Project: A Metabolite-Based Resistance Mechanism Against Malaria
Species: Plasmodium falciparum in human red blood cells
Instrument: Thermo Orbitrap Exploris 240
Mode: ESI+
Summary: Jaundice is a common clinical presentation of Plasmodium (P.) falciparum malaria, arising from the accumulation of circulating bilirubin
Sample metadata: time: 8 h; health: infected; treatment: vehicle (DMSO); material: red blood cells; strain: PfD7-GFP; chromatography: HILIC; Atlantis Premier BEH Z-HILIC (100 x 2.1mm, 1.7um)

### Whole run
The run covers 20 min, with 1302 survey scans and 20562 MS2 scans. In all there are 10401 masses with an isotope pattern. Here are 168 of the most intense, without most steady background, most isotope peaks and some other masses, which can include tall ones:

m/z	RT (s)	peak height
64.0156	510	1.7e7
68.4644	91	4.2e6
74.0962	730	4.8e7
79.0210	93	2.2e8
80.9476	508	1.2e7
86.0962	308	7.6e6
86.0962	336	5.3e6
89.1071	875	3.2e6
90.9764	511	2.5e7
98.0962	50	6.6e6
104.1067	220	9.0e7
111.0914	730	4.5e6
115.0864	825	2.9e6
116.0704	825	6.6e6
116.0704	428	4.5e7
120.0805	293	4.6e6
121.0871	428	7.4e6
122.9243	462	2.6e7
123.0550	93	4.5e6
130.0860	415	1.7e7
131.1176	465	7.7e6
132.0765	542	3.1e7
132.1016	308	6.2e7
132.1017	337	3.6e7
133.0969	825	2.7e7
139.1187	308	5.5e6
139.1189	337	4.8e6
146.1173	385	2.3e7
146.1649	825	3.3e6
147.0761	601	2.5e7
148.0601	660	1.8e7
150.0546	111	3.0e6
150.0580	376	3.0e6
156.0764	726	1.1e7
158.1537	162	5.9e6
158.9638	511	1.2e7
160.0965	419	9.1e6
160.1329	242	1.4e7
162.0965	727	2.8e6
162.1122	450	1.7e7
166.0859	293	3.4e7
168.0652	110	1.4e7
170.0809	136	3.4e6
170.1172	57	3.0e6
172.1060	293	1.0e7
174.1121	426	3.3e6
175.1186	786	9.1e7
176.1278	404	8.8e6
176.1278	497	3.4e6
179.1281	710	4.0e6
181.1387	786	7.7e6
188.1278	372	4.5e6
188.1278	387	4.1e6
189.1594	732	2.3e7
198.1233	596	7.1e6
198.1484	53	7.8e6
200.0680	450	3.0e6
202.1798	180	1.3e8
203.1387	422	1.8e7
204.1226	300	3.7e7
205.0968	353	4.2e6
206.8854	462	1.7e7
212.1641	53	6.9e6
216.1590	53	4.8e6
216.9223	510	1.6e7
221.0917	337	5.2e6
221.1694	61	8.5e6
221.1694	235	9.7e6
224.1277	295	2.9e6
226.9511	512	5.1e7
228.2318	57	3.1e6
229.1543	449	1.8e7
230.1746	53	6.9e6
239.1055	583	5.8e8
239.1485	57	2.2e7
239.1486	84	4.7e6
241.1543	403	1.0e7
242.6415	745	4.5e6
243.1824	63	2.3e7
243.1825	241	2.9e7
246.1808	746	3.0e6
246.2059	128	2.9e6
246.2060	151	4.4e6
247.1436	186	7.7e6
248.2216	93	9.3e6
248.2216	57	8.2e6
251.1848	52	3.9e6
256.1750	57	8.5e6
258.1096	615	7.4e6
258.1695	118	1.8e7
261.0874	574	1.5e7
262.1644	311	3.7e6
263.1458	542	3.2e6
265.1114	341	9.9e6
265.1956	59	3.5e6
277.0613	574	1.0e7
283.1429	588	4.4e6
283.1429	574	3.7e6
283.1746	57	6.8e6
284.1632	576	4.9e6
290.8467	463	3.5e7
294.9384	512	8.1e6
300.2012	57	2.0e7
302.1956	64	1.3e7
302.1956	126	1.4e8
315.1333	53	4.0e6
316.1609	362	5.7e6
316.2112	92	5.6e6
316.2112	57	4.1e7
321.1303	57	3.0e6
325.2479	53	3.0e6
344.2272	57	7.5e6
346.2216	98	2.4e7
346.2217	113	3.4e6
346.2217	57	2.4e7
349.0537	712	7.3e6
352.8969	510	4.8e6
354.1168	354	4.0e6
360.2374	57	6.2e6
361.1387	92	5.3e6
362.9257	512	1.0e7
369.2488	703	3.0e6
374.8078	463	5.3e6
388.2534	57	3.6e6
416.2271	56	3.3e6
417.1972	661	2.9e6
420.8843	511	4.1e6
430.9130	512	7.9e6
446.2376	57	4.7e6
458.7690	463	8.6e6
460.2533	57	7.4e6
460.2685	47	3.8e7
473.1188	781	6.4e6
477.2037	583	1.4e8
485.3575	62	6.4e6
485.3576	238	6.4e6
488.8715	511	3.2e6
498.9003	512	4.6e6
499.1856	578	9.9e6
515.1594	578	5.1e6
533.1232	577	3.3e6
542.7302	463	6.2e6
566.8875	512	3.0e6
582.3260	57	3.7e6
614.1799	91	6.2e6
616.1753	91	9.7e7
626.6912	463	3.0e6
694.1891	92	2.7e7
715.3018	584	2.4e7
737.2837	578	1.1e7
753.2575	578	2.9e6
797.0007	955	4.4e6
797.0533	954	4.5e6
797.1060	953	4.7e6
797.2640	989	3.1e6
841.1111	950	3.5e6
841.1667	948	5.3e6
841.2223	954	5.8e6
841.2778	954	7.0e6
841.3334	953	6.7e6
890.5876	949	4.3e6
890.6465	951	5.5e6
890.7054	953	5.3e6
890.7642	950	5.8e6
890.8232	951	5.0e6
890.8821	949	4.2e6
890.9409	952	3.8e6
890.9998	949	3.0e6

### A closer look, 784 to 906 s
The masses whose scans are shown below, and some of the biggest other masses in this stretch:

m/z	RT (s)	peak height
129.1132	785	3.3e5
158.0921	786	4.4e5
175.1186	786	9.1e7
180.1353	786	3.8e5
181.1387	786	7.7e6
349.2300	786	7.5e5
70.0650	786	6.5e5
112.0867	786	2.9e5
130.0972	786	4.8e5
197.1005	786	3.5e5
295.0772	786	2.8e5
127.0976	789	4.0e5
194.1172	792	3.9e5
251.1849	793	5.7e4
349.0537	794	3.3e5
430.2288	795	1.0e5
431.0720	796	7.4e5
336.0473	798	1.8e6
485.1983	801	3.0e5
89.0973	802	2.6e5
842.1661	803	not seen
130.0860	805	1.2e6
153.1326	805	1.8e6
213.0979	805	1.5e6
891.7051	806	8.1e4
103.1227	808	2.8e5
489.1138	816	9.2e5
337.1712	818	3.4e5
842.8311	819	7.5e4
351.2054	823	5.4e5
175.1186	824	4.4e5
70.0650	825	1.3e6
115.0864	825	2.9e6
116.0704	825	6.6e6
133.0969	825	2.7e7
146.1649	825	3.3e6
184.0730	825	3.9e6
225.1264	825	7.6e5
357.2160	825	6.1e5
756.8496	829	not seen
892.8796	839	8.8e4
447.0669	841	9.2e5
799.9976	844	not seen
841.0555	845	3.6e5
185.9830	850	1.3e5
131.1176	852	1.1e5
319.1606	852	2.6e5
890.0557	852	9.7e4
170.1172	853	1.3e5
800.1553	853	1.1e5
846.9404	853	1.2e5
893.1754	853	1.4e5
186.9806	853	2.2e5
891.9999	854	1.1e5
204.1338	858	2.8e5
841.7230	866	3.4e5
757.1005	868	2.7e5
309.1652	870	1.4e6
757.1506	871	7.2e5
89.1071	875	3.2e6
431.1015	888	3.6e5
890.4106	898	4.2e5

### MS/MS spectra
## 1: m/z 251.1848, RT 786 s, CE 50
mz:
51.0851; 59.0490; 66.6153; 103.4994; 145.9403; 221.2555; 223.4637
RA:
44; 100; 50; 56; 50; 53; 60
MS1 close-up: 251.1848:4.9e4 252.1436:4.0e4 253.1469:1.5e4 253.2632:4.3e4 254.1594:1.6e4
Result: Ion formula probably C12H27O5+. Much of the strong signal is not assigned to this ion.

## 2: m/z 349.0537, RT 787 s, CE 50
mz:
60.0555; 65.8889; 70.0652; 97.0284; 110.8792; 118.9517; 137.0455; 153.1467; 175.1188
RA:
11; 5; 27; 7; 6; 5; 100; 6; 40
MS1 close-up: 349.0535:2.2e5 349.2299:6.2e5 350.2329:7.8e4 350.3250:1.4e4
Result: Tentatively Inosine-5'-monophosphate, O=c1nc[nH]c2c1ncn2C1OC(COP(=O)(O)O)C(O)C1O or a related isomer (C10H13N4O8P, [M+H]+). (p = 0.57) Class: Purine nucleotides. The spectrum may be mixed.
Candidates for C10H13N4O8P [M+H]+, with the chance of each: Inosine-5'-monophosphate, O=c1nc[nH]c2c1ncn2C1OC(COP(=O)(O)O)C(O)C1O 32%; O=P(O)(O)OCC1OC(Oc2ncnc3nc[nH]c23)C(O)C1O 4%; Inosine 2'-phosphate, O=c1nc[nH]c2c1ncn2C1OC(CO)C(O)C1OP(=O)(O)O 4%; inosine 3'-monophosphate, O=P(O)(O)OC1C(CO)OC(n2cnc3c(O)ncnc32)C1O 3%; other 57%

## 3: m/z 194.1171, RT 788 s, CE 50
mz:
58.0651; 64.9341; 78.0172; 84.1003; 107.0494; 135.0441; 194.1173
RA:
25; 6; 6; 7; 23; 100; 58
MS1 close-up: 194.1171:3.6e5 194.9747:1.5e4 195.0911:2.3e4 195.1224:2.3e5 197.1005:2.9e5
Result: Precursor loses C3H9N to 135.0441. Low-mass fragments fit 107.0494 C7H7O+, 58.0651 C3H8N+. No confident formula. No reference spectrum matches.

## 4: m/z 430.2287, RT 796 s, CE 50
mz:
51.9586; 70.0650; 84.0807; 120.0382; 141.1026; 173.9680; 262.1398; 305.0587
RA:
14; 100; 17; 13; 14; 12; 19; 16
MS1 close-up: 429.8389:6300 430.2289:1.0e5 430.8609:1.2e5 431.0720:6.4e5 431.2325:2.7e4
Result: Likely formula C18H31N5O7 ([M+H]+, ion C18H32N5O7+). (p = 0.90) Class: Polypeptides. A better scan would help confirm this.

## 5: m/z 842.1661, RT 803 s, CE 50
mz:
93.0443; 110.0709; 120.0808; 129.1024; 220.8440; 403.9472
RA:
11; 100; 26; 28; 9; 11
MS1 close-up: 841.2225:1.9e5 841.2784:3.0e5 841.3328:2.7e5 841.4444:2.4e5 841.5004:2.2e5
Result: Low-mass fragments fit 129.1024 C6H13N2O+, 120.0808 C8H10N+, 110.0709 C5H8N3+, 93.0443 C5H5N2+. Possible markers: 120.0808 (phenylalanine immonium), 110.0709 (histidine immonium). No confident formula. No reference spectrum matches.

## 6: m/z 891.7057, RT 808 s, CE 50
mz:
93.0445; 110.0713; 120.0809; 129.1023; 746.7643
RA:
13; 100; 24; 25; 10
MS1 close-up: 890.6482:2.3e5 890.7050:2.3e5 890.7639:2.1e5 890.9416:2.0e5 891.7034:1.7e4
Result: Low-mass fragments fit 129.1023 C6H13N2O+, 120.0809 C8H10N+, 110.0713 C5H8N3+, 93.0445 C5H5N2+. Possible markers: 120.0809 (phenylalanine immonium), 110.0713 (histidine immonium). No confident formula. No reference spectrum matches. The spectrum may be mixed.

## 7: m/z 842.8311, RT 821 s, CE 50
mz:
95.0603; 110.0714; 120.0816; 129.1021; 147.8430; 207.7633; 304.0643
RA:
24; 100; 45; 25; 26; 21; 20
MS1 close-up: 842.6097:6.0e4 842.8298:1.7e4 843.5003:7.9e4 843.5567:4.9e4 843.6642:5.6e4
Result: Low-mass fragments fit 129.1021 C6H13N2O+, 110.0714 C5H8N3+, 95.0603 C5H7N2+. Possible markers: 110.0714 (histidine immonium). No confident formula. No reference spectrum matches. The spectrum may be mixed.

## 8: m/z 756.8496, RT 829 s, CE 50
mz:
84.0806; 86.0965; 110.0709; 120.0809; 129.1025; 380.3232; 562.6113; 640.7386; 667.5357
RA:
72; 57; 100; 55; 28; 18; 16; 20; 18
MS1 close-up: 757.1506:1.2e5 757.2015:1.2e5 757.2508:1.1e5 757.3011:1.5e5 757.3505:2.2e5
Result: Low-mass fragments fit 129.1025 C6H13N2O+, 120.0809 C8H10N+, 110.0709 C5H8N3+, 86.0965 C5H12N+, 84.0806 C5H10N+. Possible markers: 120.0809 (phenylalanine immonium), 110.0709 (histidine immonium), 86.0965 (leucine or isoleucine immonium). No confident formula. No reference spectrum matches.

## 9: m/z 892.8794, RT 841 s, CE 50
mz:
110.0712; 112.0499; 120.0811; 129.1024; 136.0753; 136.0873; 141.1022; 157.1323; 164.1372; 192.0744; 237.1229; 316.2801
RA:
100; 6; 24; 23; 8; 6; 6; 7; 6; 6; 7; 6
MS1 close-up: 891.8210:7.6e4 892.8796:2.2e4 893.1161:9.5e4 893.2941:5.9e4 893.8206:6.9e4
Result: Low-mass fragments fit 141.1022 C7H13N2O+, 136.0753 C8H10NO+, 129.1024 C6H13N2O+, 120.0811 C8H10N+, 110.0712 C5H8N3+. Possible markers: 120.0811 (phenylalanine immonium), 110.0712 (histidine immonium). No confident formula. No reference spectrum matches. The spectrum may be mixed.

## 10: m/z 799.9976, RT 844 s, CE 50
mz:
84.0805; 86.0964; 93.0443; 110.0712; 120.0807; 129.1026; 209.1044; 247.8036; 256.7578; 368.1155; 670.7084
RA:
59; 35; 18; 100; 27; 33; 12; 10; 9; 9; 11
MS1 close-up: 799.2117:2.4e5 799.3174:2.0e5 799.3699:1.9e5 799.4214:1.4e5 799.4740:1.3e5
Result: Low-mass fragments fit 129.1026 C6H13N2O+, 120.0807 C8H10N+, 110.0712 C5H8N3+, 86.0964 C5H12N+, 84.0805 C5H10N+. Possible markers: 120.0807 (phenylalanine immonium), 110.0712 (histidine immonium), 86.0964 (leucine or isoleucine immonium). No confident formula. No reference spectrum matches.

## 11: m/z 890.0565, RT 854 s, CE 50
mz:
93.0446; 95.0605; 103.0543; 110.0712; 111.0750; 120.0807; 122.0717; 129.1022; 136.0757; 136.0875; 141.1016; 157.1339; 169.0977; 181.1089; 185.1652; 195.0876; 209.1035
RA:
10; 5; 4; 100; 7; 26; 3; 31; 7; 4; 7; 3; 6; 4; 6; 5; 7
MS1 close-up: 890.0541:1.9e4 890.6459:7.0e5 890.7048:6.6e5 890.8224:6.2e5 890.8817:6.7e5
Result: Low-mass fragments fit 136.0757 C8H10NO+, 129.1022 C6H13N2O+, 120.0807 C8H10N+, 110.0712 C5H8N3+, 93.0446 C5H5N2+. Possible markers: 120.0807 (phenylalanine immonium), 110.0712 (histidine immonium). No confident formula. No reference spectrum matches. The spectrum may be mixed.

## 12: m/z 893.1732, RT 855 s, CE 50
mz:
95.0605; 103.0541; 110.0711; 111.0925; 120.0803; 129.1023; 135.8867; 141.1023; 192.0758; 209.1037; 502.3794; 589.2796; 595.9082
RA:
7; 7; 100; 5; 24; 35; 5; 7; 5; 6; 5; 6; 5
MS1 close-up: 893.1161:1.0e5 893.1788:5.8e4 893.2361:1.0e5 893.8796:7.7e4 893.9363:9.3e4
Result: Low-mass fragments fit 141.1023 C7H13N2O+, 129.1023 C6H13N2O+, 120.0803 C8H10N+, 110.0711 C5H8N3+, 103.0541 C8H7+. Possible markers: 120.0803 (phenylalanine immonium), 110.0711 (histidine immonium). No confident formula. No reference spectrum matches. The spectrum may be mixed.

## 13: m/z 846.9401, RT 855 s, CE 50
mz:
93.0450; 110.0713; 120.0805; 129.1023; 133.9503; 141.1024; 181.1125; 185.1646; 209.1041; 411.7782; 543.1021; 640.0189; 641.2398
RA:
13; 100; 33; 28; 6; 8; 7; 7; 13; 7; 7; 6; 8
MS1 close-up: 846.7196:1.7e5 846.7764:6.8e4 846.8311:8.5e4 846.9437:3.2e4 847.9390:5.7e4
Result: Low-mass fragments fit 141.1024 C7H13N2O+, 129.1023 C6H13N2O+, 120.0805 C8H10N+, 110.0713 C5H8N3+, 93.0450 C5H5N2+. Possible markers: 120.0805 (phenylalanine immonium), 110.0713 (histidine immonium). No confident formula. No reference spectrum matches. The spectrum may be mixed.

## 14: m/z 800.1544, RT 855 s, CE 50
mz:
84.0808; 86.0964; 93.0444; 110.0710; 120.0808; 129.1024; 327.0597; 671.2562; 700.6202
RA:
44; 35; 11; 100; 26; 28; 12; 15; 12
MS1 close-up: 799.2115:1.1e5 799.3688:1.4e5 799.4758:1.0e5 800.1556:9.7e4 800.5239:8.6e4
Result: Low-mass fragments fit 129.1024 C6H13N2O+, 120.0808 C8H10N+, 110.0710 C5H8N3+, 86.0964 C5H12N+, 84.0808 C5H10N+. Possible markers: 120.0808 (phenylalanine immonium), 110.0710 (histidine immonium), 86.0964 (leucine or isoleucine immonium). No confident formula. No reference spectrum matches. The spectrum may be mixed.

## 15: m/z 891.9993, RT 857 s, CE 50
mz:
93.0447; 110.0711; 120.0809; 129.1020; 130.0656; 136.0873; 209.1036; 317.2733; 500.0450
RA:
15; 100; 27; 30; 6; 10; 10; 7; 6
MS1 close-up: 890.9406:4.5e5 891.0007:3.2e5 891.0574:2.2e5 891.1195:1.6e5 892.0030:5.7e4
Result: Low-mass fragments fit 129.1020 C6H13N2O+, 120.0809 C8H10N+, 110.0711 C5H8N3+, 93.0447 C5H5N2+. Possible markers: 120.0809 (phenylalanine immonium), 110.0711 (histidine immonium). No confident formula. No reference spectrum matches. The spectrum may be mixed.

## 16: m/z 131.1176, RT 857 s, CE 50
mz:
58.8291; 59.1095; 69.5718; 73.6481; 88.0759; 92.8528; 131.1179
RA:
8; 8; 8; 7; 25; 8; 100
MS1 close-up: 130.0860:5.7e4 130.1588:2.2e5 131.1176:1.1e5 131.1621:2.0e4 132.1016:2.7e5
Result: The ion is C6H15N2O+. A better scan would help confirm this.

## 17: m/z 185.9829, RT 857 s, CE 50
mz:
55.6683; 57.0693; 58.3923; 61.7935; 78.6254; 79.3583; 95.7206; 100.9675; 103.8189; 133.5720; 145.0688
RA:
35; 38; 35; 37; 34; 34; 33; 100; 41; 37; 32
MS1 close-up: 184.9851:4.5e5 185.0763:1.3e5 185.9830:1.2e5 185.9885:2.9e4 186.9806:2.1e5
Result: Reads as inorganic or metal-containing ion. A better scan would help confirm this. (p = 0.78)

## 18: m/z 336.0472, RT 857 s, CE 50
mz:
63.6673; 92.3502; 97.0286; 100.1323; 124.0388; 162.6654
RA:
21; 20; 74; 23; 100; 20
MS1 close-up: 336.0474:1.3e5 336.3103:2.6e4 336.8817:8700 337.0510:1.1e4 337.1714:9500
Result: [M+H]+ of C11H14NO9P, probably nicotinate mononucleotide, O=C([O-])c1ccc[n+](C2OC(COP(=O)(O)O)C(O)C2O)c1. (p = 0.90).
Candidates for C11H14NO9P [M+H]+, with the chance of each: nicotinate mononucleotide, O=C([O-])c1ccc[n+](C2OC(COP(=O)(O)O)C(O)C2O)c1 90%; other 10%

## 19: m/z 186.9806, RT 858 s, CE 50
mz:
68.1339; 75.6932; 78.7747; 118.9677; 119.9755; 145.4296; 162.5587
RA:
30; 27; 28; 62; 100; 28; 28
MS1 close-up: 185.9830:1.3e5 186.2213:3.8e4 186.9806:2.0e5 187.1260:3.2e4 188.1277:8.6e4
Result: Reads as inorganic or metal-containing ion. A better scan would help confirm this. (p = 0.78)

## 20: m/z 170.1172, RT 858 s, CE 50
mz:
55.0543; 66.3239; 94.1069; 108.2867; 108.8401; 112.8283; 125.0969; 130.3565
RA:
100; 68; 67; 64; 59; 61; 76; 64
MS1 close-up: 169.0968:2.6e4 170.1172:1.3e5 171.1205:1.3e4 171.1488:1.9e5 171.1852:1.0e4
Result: Precursor loses CH3NO to 125.0969. The ion is C9H16NO2+. Much of the strong signal is not assigned to this ion.

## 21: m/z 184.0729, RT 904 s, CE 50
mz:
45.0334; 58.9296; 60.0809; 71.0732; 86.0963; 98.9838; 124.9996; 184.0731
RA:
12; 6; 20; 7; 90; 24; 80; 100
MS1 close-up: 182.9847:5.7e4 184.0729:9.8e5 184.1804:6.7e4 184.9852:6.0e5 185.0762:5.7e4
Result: The ion is C5H15NO4P+. (p = 1.00)

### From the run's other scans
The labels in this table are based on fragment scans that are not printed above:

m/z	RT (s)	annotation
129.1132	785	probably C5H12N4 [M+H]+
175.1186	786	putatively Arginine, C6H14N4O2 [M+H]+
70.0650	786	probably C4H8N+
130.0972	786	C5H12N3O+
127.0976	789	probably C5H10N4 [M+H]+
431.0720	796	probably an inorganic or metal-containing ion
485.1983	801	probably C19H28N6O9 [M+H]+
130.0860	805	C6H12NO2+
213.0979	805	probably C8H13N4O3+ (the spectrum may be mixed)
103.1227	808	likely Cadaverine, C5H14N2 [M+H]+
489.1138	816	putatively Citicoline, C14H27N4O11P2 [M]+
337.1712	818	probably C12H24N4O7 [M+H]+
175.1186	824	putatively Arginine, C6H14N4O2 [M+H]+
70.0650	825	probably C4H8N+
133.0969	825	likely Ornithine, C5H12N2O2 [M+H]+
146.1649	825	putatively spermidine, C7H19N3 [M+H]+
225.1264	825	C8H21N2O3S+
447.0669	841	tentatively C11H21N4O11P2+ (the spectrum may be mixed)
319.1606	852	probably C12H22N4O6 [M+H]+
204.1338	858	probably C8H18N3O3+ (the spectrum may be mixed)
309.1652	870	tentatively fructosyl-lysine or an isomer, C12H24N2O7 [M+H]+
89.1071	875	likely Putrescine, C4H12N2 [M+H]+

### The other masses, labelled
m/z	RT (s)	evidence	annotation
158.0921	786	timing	probably [M+H-NH3]+ of the molecule that gives 175.1186 (putatively Arginine)
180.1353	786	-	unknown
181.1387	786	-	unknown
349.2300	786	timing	probably [2M+H]+ of the molecule that gives 175.1186 (putatively Arginine)
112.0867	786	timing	probably [M+H-NH3]+ of the molecule that gives 129.1132 (C5H12N4)
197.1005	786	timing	probably [M+Na]+ of the molecule that gives 175.1186 (putatively Arginine)
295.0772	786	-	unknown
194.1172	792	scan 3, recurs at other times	unknown (perhaps background, or a peak's tail)
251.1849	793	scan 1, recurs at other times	tentatively C12H27O5+ (the spectrum may be mixed) (perhaps background, or a peak's tail)
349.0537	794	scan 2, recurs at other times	tentatively Inosine-5'-monophosphate or an isomer, C10H13N4O8P [M+H]+ (the spectrum may be mixed) (perhaps background, or a peak's tail)
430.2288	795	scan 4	probably C18H31N5O7 [M+H]+
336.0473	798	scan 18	likely nicotinate mononucleotide, C11H14NO9P [M+H]+
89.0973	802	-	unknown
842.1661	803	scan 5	unknown
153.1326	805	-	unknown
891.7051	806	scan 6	unknown
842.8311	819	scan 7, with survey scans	probably an isotope peak of 842.3306
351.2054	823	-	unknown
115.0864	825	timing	probably [M+H-H2O]+ of the molecule that gives 133.0969 (likely Ornithine)
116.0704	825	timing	probably [M+H-NH3]+ of the molecule that gives 133.0969 (likely Ornithine)
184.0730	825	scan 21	C5H15NO4P+
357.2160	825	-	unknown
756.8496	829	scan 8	unknown
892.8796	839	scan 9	unknown
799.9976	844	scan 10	unknown
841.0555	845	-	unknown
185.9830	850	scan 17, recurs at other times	probably an inorganic or metal-containing ion (perhaps background, or a peak's tail)
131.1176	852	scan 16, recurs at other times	probably C6H15N2O+ (perhaps background, or a peak's tail)
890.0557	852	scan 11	unknown
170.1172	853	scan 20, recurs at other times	probably C9H16NO2+ (the spectrum may be mixed) (perhaps background, or a peak's tail)
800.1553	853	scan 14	unknown
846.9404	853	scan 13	unknown
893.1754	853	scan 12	unknown
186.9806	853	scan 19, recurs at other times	probably an inorganic or metal-containing ion (perhaps background, or a peak's tail)
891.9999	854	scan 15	unknown
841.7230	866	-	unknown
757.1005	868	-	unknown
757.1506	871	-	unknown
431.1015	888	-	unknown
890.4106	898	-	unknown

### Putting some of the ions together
- At 785 s, 2 masses probably come from one molecule, C5H12N4: 129.1132 [M+H]+ and 112.0867 [M+H-NH3]+.
- At 786 s, 4 masses probably come from one molecule, putatively Arginine (C6H14N4O2): 175.1186 [M+H]+, 197.1005 [M+Na]+, 349.2300 [2M+H]+ and 158.0921 [M+H-NH3]+.
- At 825 s, 3 masses probably come from one molecule, likely Ornithine (C5H12N2O2): 133.0969 [M+H]+, 115.0864 [M+H-H2O]+ and 116.0704 [M+H-NH3]+.